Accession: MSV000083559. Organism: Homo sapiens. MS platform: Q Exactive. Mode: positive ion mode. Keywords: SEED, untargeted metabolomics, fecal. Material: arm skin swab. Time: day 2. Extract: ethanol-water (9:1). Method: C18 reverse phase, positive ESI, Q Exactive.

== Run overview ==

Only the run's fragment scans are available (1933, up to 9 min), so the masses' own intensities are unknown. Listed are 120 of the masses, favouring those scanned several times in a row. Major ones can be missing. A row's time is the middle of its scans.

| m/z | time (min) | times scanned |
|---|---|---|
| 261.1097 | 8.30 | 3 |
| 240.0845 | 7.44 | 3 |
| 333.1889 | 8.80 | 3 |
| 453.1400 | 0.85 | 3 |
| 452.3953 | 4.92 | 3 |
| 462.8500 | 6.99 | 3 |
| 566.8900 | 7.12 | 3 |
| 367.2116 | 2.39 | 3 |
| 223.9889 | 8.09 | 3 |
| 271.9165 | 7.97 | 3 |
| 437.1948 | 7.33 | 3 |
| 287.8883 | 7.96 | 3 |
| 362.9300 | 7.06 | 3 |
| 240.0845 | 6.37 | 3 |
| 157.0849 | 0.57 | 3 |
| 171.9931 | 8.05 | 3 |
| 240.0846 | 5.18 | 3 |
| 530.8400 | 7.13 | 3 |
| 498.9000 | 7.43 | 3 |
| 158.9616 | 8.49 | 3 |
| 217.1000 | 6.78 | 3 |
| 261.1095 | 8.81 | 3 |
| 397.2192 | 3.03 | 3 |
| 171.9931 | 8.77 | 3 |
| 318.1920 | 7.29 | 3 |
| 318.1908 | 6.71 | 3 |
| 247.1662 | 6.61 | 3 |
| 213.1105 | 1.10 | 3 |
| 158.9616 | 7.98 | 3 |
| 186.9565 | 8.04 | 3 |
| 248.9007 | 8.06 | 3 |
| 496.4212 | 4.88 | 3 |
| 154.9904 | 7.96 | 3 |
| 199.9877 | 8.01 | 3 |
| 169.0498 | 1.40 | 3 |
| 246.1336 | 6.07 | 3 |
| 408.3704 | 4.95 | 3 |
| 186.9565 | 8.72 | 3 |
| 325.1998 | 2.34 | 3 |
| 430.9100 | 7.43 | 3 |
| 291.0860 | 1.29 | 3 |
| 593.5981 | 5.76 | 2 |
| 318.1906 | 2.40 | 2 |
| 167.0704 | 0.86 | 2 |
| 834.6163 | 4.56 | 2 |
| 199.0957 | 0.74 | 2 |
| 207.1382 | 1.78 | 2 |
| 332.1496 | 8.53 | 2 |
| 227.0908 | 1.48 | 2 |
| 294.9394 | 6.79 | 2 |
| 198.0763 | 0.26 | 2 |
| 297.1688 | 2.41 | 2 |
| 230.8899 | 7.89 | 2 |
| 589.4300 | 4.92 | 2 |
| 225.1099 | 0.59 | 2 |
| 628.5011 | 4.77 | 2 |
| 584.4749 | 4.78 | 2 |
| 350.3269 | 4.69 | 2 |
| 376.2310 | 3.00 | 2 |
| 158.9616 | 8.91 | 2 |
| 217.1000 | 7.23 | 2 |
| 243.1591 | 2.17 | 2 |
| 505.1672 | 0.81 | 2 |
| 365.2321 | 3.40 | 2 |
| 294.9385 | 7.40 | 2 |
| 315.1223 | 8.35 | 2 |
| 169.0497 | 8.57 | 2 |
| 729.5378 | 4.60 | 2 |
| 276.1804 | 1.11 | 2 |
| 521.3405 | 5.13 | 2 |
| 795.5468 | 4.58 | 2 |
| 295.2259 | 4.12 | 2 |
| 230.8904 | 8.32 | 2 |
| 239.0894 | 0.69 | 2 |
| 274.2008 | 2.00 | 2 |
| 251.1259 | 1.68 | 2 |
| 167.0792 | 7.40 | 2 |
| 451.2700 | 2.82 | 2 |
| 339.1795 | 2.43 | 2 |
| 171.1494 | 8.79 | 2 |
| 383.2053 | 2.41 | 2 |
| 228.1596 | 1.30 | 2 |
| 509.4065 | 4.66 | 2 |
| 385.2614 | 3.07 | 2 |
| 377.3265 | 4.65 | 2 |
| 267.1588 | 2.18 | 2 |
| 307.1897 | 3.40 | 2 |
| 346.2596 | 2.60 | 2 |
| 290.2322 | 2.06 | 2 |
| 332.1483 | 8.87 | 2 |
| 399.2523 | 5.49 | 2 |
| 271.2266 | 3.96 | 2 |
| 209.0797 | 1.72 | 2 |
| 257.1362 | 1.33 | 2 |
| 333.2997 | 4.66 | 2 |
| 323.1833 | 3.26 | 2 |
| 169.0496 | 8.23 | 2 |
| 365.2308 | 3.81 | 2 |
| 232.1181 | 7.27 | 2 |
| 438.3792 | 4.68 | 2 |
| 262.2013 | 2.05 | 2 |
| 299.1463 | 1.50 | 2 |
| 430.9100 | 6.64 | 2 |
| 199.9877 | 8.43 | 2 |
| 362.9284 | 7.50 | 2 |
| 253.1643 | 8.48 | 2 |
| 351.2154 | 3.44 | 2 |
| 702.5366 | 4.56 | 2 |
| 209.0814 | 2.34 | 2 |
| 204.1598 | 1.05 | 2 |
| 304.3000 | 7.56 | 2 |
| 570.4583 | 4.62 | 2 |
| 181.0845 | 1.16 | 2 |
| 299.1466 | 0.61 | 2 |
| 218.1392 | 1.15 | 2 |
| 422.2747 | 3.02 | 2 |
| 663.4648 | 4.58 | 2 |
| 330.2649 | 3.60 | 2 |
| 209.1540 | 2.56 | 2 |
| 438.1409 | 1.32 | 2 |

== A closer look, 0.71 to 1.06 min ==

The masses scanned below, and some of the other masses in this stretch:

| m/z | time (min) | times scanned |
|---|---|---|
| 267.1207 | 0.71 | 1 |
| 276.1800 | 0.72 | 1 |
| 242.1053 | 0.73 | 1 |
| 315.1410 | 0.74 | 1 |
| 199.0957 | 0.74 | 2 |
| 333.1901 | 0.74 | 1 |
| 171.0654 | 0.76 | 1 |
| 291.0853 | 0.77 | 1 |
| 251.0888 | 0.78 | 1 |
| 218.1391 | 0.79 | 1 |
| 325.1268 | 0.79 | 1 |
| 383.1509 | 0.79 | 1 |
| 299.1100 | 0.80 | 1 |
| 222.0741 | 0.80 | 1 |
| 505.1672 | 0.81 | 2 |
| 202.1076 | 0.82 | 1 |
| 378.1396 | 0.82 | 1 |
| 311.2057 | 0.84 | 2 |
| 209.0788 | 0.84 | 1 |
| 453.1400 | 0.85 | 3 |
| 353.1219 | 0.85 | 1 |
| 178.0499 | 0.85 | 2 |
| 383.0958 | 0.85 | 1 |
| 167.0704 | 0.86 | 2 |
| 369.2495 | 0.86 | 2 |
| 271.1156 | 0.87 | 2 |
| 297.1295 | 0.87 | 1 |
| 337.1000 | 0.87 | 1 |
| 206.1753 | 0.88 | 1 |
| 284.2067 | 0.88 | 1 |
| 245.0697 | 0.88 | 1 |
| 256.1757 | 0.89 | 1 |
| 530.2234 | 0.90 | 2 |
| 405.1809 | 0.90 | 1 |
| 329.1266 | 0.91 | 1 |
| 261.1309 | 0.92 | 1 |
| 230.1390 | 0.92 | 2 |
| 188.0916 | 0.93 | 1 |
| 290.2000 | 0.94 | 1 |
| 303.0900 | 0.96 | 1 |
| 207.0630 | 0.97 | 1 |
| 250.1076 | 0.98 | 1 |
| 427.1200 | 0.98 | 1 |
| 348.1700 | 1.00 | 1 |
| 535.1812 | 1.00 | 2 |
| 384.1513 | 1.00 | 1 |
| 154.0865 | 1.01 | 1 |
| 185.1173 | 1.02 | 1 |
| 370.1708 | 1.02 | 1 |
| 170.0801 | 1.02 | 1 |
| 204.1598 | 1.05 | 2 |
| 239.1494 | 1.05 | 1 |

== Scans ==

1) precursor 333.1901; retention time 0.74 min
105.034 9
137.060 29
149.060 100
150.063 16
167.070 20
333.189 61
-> Ranked ion formulas (unconfirmed): C16H29O7+ 0.56. Top candidate: [M+H]+ of C16H28O7. Assuming C16H29O7+: fragment formulas: 167.070 C9H11O3+, 149.060 C9H9O2+, 137.060 C8H9O2+, 105.034 C7H5O+.

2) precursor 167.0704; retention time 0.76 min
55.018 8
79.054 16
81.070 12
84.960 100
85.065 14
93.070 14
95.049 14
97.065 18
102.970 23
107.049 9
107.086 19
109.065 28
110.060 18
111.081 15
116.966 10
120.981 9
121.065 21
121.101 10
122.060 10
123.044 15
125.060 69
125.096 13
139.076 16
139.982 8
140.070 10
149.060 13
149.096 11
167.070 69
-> Ion C9H11O3+, likely [M+H]+ of C9H10O3; structure open.
Candidates for C9H10O3 [M+H]+, with the chance of each: 0.06 3-phenyllactic acid, O=C(O)C(O)Cc1ccccc1; 0.04 3-[5-(hydroxymethyl)furan-2-yl]-2-methylprop-2-enal, CC(C=O)=Cc1ccc(CO)o1; 0.90 none of these
Fragment ions: 167.070: C9H11O3+ (precursor); 149.060: C9H9O2+ (H2O lost); 139.076: C8H11O2+ (CO lost); 125.060: C7H9O2+ (C2H2O lost); 123.044: C7H7O2+ (C2H4O lost); 121.065: C8H9O+ (CH2O2 lost); 111.081: C7H11O+ (C2O2 lost); 109.065: C7H9O+ (C2H2O2 lost); 107.049: C7H7O+ (C2H4O2 lost); 97.065: C6H9O+ (C3H2O2 lost); 95.049: C6H7O+ (C3H4O2 lost); 93.070: C7H9+ (C2H2O3 lost); 85.065: C5H9O+ (C4H2O2 lost); 81.070: C6H9+ (C3H2O3 lost); 79.054: C6H7+ (C3H4O3 lost); 55.018: C3H3O+

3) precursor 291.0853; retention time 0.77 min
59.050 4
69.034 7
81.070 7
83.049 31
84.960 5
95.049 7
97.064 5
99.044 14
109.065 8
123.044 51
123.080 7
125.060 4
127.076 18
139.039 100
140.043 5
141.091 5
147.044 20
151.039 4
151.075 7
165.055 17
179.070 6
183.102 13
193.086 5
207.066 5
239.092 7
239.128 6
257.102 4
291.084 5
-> Likely epicatechin, Oc1cc(O)c2c(c1)OC(c1ccc(O)c(O)c1)C(O)C2 (C15H14O6, [M+H]+).
Candidates for C15H14O6 [M+H]+, with the chance of each: 0.78 epicatechin, Oc1cc(O)c2c(c1)OC(c1ccc(O)c(O)c1)C(O)C2; 0.03 3`,4,4`,5,7-Pentahydroxyflavan, Oc1cc(O)c2c(c1)OC(c1ccc(O)c(O)c1)CC2O; 0.19 none of these
Fragment ions: 291.084: C15H15O6+ (precursor); 207.066: C11H11O4+ (C4H4O2 lost); 193.086: C11H13O3+ (C4H2O3 lost); 179.070: C10H11O3+; 165.055: C9H9O3+; 151.075: C9H11O2+; 151.039: C8H7O3+; 147.044: C9H7O2+; 139.039: C7H7O3+; 127.076: C7H11O2+; 125.060: C7H9O2+; 123.044: C7H7O2+; 109.065: C7H9O+; 99.044: C5H7O2+; 97.064: C6H9O+; 95.049: C6H7O+; 83.049: C5H7O+; 81.070: C6H9+; 69.034: C4H5O+; 59.050: C3H7O+

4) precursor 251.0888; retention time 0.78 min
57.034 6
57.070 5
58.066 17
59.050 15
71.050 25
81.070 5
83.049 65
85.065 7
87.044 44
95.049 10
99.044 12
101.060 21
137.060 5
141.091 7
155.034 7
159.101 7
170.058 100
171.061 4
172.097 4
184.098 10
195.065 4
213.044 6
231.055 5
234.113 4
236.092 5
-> Best ion formula, uncertain: C11H16NaO5+. This ion alone may not settle the call.
Fragment ions: 195.065: C10H11O4+; 170.058: C8H10O4+•; 159.101: C8H15O3+ (C3HNaO2 lost); 155.034: C7H7O4+ (C4H9NaO lost); 141.091: C8H13O2+; 137.060: C8H9O2+; 101.060: C5H9O2+; 99.044: C5H7O2+; 95.049: C6H7O+; 87.044: C4H7O2+; 85.065: C5H9O+; 83.049: C5H7O+; 81.070: C6H9+; 71.050: C4H7O+; 59.050: C3H7O+; 57.070: C4H9+; 57.034: C3H5O+

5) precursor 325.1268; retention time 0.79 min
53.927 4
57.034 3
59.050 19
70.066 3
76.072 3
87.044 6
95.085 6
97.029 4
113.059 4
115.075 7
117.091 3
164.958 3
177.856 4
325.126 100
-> Fragments with one fitting formula: 97.029 C5H5O2+, 95.085 C7H11+, 87.044 C4H7O2+, 70.066 C4H8N+, 59.050 C3H7O+, 57.034 C3H5O+.

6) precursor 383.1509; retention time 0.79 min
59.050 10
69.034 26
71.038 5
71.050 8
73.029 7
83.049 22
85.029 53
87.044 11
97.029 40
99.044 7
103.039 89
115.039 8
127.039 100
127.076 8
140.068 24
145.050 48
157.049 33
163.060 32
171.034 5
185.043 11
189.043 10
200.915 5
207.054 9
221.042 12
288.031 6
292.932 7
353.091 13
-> Fragments with one fitting formula: 127.076 C7H11O2+, 127.039 C6H7O3+, 115.039 C5H7O3+, 103.039 C4H7O3+, 87.044 C4H7O2+, 85.029 C4H5O2+, 83.049 C5H7O+, 73.029 C3H5O2+, 71.050 C4H7O+, 69.034 C4H5O+, 59.050 C3H7O+.

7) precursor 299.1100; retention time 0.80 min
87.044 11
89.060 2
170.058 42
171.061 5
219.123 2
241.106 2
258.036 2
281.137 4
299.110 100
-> Best ion formula, uncertain: C12H20NaO7+. This scan alone may not settle the call.
Candidates for C12H20O7 [M+Na]+, with the chance of each: 0.24 Triethyl citrate, CCOC(=O)CC(O)(CC(=O)OCC)C(=O)OCC; 0.03 3R-[3R-(3R-Hydroxybutyryloxy)-butyryloxy)buteric acid, CC(O)CC(=O)OC(C)CC(=O)OC(C)CC(=O)O; 0.73 none of these
Fragment ions: 299.110: C12H20NaO7+ (precursor); 241.106: C10H18NaO5+ (C2H2O2 lost); 219.123: C10H19O5+ (C2HNaO2 lost); 170.058: C8H10O4+•; 89.060: C4H9O2+; 87.044: C4H7O2+

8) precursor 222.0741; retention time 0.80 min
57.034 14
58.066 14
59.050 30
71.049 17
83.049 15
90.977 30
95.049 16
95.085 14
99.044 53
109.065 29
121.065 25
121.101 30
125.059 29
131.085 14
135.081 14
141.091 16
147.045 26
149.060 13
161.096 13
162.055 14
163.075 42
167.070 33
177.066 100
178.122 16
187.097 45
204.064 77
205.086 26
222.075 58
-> Ion C9H13NNaO4+, likely [M+Na]+ of C9H13NO4; structure open. This scan alone may not settle the call.
Fragment ions: 222.075: C9H13NNaO4+ (precursor); 204.064: C9H11NNaO3+ (H2O lost); 167.070: C9H11O3+ (H2NNaO lost); 162.055: C9H8NO2+; 149.060: C9H9O2+; 147.045: C9H7O2+; 141.091: C8H13O2+ (CNNaO2 lost); 135.081: C9H11O+ (H2NNaO3 lost); 125.059: C7H9O2+ (C2H4NNaO2 lost); 121.065: C8H9O+; 109.065: C7H9O+; 99.044: C5H7O2+; 95.085: C7H11+; 95.049: C6H7O+; 83.049: C5H7O+; 71.049: C4H7O+; 59.050: C3H7O+; 58.066: C3H8N+; 57.034: C3H5O+

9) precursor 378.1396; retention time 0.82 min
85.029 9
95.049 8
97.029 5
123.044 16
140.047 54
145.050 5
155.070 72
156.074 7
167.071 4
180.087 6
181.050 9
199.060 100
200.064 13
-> Glucosyringic acid, COc1cc(C(=O)O)cc(OC)c1OC1OC(CO)C(O)C(O)C1O or a close isomer (C15H20O10, [M+NH4]+). Class: Tannins.
Candidates for C15H20O10 [M+NH4]+, with the chance of each: 0.40 Glucosyringic acid, COc1cc(C(=O)O)cc(OC)c1OC1OC(CO)C(O)C(O)C1O; 0.12 Benzoic acid + 1O, 2MeO, O-Hex, COc1cc(C(=O)OC2OC(CO)C(O)C(O)C2O)cc(OC)c1O; 0.48 none of these
Fragment ions: 199.060: C9H11O5+; 181.050: C9H9O4+; 180.087: C6H14NO5+; 167.071: C9H11O3+; 155.070: C8H11O3+; 145.050: C6H9O4+; 140.047: C7H8O3+•; 123.044: C7H7O2+; 97.029: C5H5O2+; 95.049: C6H7O+; 85.029: C4H5O2+

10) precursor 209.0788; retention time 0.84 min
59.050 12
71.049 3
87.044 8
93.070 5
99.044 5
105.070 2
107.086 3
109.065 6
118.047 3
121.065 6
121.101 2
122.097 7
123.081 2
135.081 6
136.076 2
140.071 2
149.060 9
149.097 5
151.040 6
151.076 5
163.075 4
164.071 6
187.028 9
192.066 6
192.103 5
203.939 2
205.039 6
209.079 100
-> Ion C9H14NaO4+, likely [M+Na]+ of C9H14O4; structure open. This ion alone may not settle the call.
Fragment ions: 209.079: C9H14NaO4+ (precursor); 151.076: C9H11O2+; 149.060: C9H9O2+; 135.081: C9H11O+; 121.065: C8H9O+; 109.065: C7H9O+; 107.086: C8H11+; 105.070: C8H9+; 99.044: C5H7O2+; 93.070: C7H9+; 87.044: C4H7O2+; 71.049: C4H7O+; 59.050: C3H7O+

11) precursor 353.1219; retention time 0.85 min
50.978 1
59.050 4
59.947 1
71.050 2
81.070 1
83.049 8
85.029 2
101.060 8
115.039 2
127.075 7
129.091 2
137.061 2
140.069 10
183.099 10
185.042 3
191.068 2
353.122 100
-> Ion C15H22NaO8+, likely [M+Na]+ of C15H22O8; structure open. This scan alone may not settle the call.
Fragment ions: 353.122: C15H22NaO8+ (precursor); 191.068: C9H12NaO3+; 185.042: C6H10NaO5+; 183.099: C8H16NaO3+; 137.061: C8H9O2+; 129.091: C7H13O2+; 127.075: C7H11O2+; 115.039: C5H7O3+; 101.060: C5H9O2+; 85.029: C4H5O2+; 83.049: C5H7O+; 81.070: C6H9+; 71.050: C4H7O+; 59.050: C3H7O+

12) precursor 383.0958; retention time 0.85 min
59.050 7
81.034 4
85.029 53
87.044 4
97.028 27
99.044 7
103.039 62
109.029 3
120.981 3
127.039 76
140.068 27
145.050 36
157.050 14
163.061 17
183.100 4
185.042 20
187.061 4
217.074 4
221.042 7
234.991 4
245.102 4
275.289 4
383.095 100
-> Comes out with scan 9, and the two masses fit one molecule, C15H20O10, as [M+NH4]+ there and [M+Na]+ here. That would make the ion C15H20NaO10+.
Fragment ions: 383.095: C15H20NaO10+ (precursor); 245.102: C11H17O6+; 221.042: C9H10NaO5+; 185.042: C6H10NaO5+; 183.100: C8H16NaO3+; 163.061: C6H11O5+; 157.050: C7H9O4+; 145.050: C6H9O4+; 127.039: C6H7O3+; 109.029: C6H5O2+; 103.039: C4H7O3+; 99.044: C5H7O2+; 97.028: C5H5O2+; 87.044: C4H7O2+; 85.029: C4H5O2+; 81.034: C5H5O+; 59.050: C3H7O+

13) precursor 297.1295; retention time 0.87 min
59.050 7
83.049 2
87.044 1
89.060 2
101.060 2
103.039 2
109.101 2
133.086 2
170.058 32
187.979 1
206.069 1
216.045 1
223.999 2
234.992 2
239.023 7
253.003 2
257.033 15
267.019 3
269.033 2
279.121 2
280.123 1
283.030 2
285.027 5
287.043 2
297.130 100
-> Fragments with one fitting formula: 103.039 C4H7O3+, 89.060 C4H9O2+, 83.049 C5H7O+, 59.050 C3H7O+.

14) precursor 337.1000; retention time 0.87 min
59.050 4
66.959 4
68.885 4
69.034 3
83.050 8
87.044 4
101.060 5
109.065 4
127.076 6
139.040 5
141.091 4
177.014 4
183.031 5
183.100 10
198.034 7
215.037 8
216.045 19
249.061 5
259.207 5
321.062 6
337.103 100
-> Fragments with one fitting formula: 139.040 C7H7O3+, 127.076 C7H11O2+, 109.065 C7H9O+, 101.060 C5H9O2+, 87.044 C4H7O2+, 83.050 C5H7O+, 69.034 C4H5O+, 59.050 C3H7O+.

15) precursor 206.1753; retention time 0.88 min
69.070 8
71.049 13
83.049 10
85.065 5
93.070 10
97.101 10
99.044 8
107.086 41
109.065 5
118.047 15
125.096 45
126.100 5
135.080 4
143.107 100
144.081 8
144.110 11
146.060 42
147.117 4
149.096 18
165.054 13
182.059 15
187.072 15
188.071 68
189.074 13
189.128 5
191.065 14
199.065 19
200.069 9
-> Ion C10H24NO3+, likely [M+NH4]+ of C10H20O3; structure open.

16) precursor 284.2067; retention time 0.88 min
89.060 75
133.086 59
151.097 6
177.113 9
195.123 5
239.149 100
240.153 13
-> [M+NH4]+ of C12H26O6; best candidate, uncertain: 3,6,9,12,15-Pentaoxaheptadecan-1-ol, CCOCCOCCOCCOCCOCCO. Class: Organooxygen compounds.
Candidates for C12H26O6 [M+NH4]+, with the chance of each: 0.55 3,6,9,12,15-Pentaoxaheptadecan-1-ol, CCOCCOCCOCCOCCOCCO; 0.45 none of these
Fragment ions: 239.149: C10H23O6+ (C2H7N lost); 195.123: C8H19O5+ (C4H11NO lost); 151.097: C6H15O4+; 133.086: C6H13O3+; 89.060: C4H9O2+

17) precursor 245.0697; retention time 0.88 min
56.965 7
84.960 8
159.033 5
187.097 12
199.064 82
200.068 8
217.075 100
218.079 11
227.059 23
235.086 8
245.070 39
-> Likely metal adduct ion.

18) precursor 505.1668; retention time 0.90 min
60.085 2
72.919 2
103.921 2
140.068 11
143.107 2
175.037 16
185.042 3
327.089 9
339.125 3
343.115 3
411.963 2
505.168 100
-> Ion C23H30NaO11+, likely [M+Na]+ of C23H30O11; structure open.
Candidates for C23H30O11 [M+Na]+, with the chance of each: 0.15 COc1cc(C(CO)C(O)c2ccc(OC3OC(CO)C(O)C(O)C3O)c(OC)c2)ccc1O; 0.85 none of these
Fragment ions: 505.168: C23H30NaO11+ (precursor); 343.115: C17H20NaO6+; 339.125: C20H19O5+; 327.089: C9H20NaO11+; 185.042: C6H10NaO5+; 175.037: C8H8NaO3+; 143.107: C8H15O2+

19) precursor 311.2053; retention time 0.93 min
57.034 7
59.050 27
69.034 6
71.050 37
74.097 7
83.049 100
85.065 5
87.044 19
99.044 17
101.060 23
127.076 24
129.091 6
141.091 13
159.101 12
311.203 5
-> Best ion formula, uncertain: C14H31O7+.
Candidates for C14H30O7 [M+H]+, with the chance of each: 0.15 CC(O)COCC(CO)(COCC(C)O)COCC(C)O; 0.85 none of these
Fragment ions: 311.203: C14H31O7+ (precursor); 159.101: C8H15O3+; 141.091: C8H13O2+; 129.091: C7H13O2+; 127.076: C7H11O2+; 101.060: C5H9O2+; 99.044: C5H7O2+; 87.044: C4H7O2+; 85.065: C5H9O+; 83.049: C5H7O+; 71.050: C4H7O+; 69.034: C4H5O+; 59.050: C3H7O+; 57.034: C3H5O+

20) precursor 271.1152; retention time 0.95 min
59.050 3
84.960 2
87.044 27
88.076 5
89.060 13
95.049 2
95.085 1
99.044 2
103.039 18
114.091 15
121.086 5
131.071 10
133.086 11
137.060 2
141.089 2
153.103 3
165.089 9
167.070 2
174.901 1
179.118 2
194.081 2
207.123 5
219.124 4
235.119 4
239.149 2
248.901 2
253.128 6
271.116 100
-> Likely magnesium adduct ion: MgC13H20O3Na+.

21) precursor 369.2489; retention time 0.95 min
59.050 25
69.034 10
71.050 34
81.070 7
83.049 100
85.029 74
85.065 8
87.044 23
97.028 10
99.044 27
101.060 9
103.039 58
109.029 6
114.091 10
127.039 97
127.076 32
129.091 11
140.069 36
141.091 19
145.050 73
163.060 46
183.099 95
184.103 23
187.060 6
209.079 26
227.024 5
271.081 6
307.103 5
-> Best ion formula, uncertain: C17H37O8+. This spectrum alone may not be enough to confirm it.
Fragment ions: 187.060: C8H11O5+; 163.060: C6H11O5+; 145.050: C6H9O4+; 141.091: C8H13O2+; 129.091: C7H13O2+; 127.076: C7H11O2+; 127.039: C6H7O3+; 109.029: C6H5O2+; 103.039: C4H7O3+; 101.060: C5H9O2+; 99.044: C5H7O2+; 97.028: C5H5O2+; 87.044: C4H7O2+; 85.065: C5H9O+; 85.029: C4H5O2+; 83.049: C5H7O+; 81.070: C6H9+; 71.050: C4H7O+; 69.034: C4H5O+; 59.050: C3H7O+

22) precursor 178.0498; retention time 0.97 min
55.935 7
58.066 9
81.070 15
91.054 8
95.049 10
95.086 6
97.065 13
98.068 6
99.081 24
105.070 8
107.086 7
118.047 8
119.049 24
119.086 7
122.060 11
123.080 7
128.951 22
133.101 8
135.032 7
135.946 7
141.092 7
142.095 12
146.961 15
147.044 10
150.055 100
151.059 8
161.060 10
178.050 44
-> Ion C9H8NO3+, likely [M+H]+ of C9H7NO3; structure open.
Candidates for C9H7NO3 [M+H]+, with the chance of each: 0.21 5-Methoxyisatin, COc1ccc2c(c1)C(=O)C(=O)N2; 0.79 none of these
Fragment ions: 178.050: C9H8NO3+ (precursor); 150.055: C8H8NO2+ (CO lost); 122.060: C7H8NO+ (C2O2 lost); 119.049: C8H7O+ (CHNO2 lost); 95.049: C6H7O+ (C3HNO2 lost); 91.054: C7H7+ (C2HNO3 lost)

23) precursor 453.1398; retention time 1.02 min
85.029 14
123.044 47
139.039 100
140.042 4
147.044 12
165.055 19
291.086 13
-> Ion C21H25O11+, likely [M+H]+ of C21H24O11; structure open. Class: Flavonoids.
Candidates for C21H24O11 [M+H]+, with the chance of each: 0.50 Catechin 7-O-glucopyranoside, OCC1OC(Oc2cc(O)c3c(c2)OC(c2ccc(O)c(O)c2)C(O)C3)C(O)C(O)C1O; 0.17 Catechin-5-O-glucoside, OCC1OC(Oc2cc(O)cc3c2CC(O)C(c2ccc(O)c(O)c2)O3)C(O)C(O)C1O; 0.07 Catechin 4'-O-glucopyranoside, OCC1OC(Oc2ccc(C3Oc4cc(O)cc(O)c4CC3O)cc2O)C(O)C(O)C1O; 0.05 Catechin 3'-glucoside, OCC1OC(Oc2cc(C3Oc4cc(O)cc(O)c4CC3O)ccc2O)C(O)C(O)C1O; 0.21 none of these
Fragment ions: 291.086: C15H15O6+; 165.055: C9H9O3+; 147.044: C9H7O2+; 139.039: C7H7O3+; 123.044: C7H7O2+; 85.029: C4H5O2+

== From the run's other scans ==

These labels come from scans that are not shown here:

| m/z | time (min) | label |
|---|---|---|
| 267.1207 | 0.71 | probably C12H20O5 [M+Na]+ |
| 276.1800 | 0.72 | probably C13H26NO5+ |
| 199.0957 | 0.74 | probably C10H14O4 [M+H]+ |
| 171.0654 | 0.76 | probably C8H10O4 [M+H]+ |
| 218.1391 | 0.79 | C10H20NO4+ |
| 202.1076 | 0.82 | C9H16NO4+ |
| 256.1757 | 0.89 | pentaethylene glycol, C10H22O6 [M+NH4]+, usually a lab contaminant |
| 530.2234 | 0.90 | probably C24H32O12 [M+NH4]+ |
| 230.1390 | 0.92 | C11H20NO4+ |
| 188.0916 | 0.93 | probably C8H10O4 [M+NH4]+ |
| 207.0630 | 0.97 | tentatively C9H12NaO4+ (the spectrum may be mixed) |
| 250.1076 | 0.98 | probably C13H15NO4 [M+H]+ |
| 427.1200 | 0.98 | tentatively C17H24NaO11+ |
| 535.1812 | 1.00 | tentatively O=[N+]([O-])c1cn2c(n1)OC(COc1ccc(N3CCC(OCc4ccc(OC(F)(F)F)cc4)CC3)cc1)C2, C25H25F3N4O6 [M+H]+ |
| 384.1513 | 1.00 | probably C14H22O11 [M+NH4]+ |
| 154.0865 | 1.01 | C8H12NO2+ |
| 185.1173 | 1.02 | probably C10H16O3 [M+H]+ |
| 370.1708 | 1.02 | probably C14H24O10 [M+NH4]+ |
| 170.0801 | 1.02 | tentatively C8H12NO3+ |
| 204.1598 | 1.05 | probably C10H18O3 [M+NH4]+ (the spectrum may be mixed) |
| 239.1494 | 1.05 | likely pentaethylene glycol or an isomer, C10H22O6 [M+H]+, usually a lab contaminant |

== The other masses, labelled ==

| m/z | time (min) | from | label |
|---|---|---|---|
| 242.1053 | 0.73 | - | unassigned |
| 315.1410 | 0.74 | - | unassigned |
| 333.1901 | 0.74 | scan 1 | unassigned |
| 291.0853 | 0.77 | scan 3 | likely epicatechin, C15H14O6 [M+H]+ |
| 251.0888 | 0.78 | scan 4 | tentatively C11H16NaO5+ |
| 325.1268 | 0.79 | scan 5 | unassigned |
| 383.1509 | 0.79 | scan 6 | unassigned |
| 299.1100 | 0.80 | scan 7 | tentatively C12H20NaO7+ |
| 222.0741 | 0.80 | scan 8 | probably C9H13NO4 [M+Na]+ |
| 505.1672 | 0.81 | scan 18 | probably C23H30O11 [M+Na]+ |
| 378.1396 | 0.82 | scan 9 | Glucosyringic acid or an isomer, C15H20O10 [M+NH4]+ |
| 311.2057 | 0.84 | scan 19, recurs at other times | tentatively C14H31O7+ (perhaps background, or a peak's tail) |
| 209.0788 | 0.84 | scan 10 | probably C9H14O4 [M+Na]+ |
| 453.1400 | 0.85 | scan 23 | probably C21H24O11 [M+H]+ |
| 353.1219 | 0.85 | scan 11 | probably C15H22O8 [M+Na]+ |
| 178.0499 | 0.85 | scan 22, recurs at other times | probably C9H7NO3 [M+H]+ (perhaps background, or a peak's tail) |
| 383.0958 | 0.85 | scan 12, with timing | probably [M+Na]+ of the molecule that gives 378.1396 (Glucosyringic acid or an isomer) |
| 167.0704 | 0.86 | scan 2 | probably C9H10O3 [M+H]+ |
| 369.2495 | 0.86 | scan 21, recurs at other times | tentatively C17H37O8+ (perhaps background, or a peak's tail) |
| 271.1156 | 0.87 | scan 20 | probably a magnesium adduct ion |
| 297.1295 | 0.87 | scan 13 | unassigned |
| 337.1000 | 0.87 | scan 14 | unassigned |
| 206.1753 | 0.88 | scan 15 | probably C10H20O3 [M+NH4]+ |
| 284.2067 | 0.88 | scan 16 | tentatively 3,6,9,12,15-Pentaoxaheptadecan-1-ol, C12H26O6 [M+NH4]+, usually a lab contaminant |
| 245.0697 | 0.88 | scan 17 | probably a metal adduct ion |
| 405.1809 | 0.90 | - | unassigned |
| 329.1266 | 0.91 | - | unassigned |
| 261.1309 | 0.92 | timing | probably [M+Na]+ of the molecule that gives 256.1757 (pentaethylene glycol), usually a lab contaminant |
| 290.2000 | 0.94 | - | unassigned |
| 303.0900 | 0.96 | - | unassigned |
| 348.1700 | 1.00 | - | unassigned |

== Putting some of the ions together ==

- At 0.82 min, 2 masses probably come from one molecule, Glucosyringic acid or an isomer (C15H20O10): 378.1396 [M+NH4]+ and 383.0958 [M+Na]+.
- At 0.89 min, 2 masses probably come from one molecule, pentaethylene glycol (C10H22O6), usually a lab contaminant: 256.1757 [M+NH4]+ and 261.1309 [M+Na]+.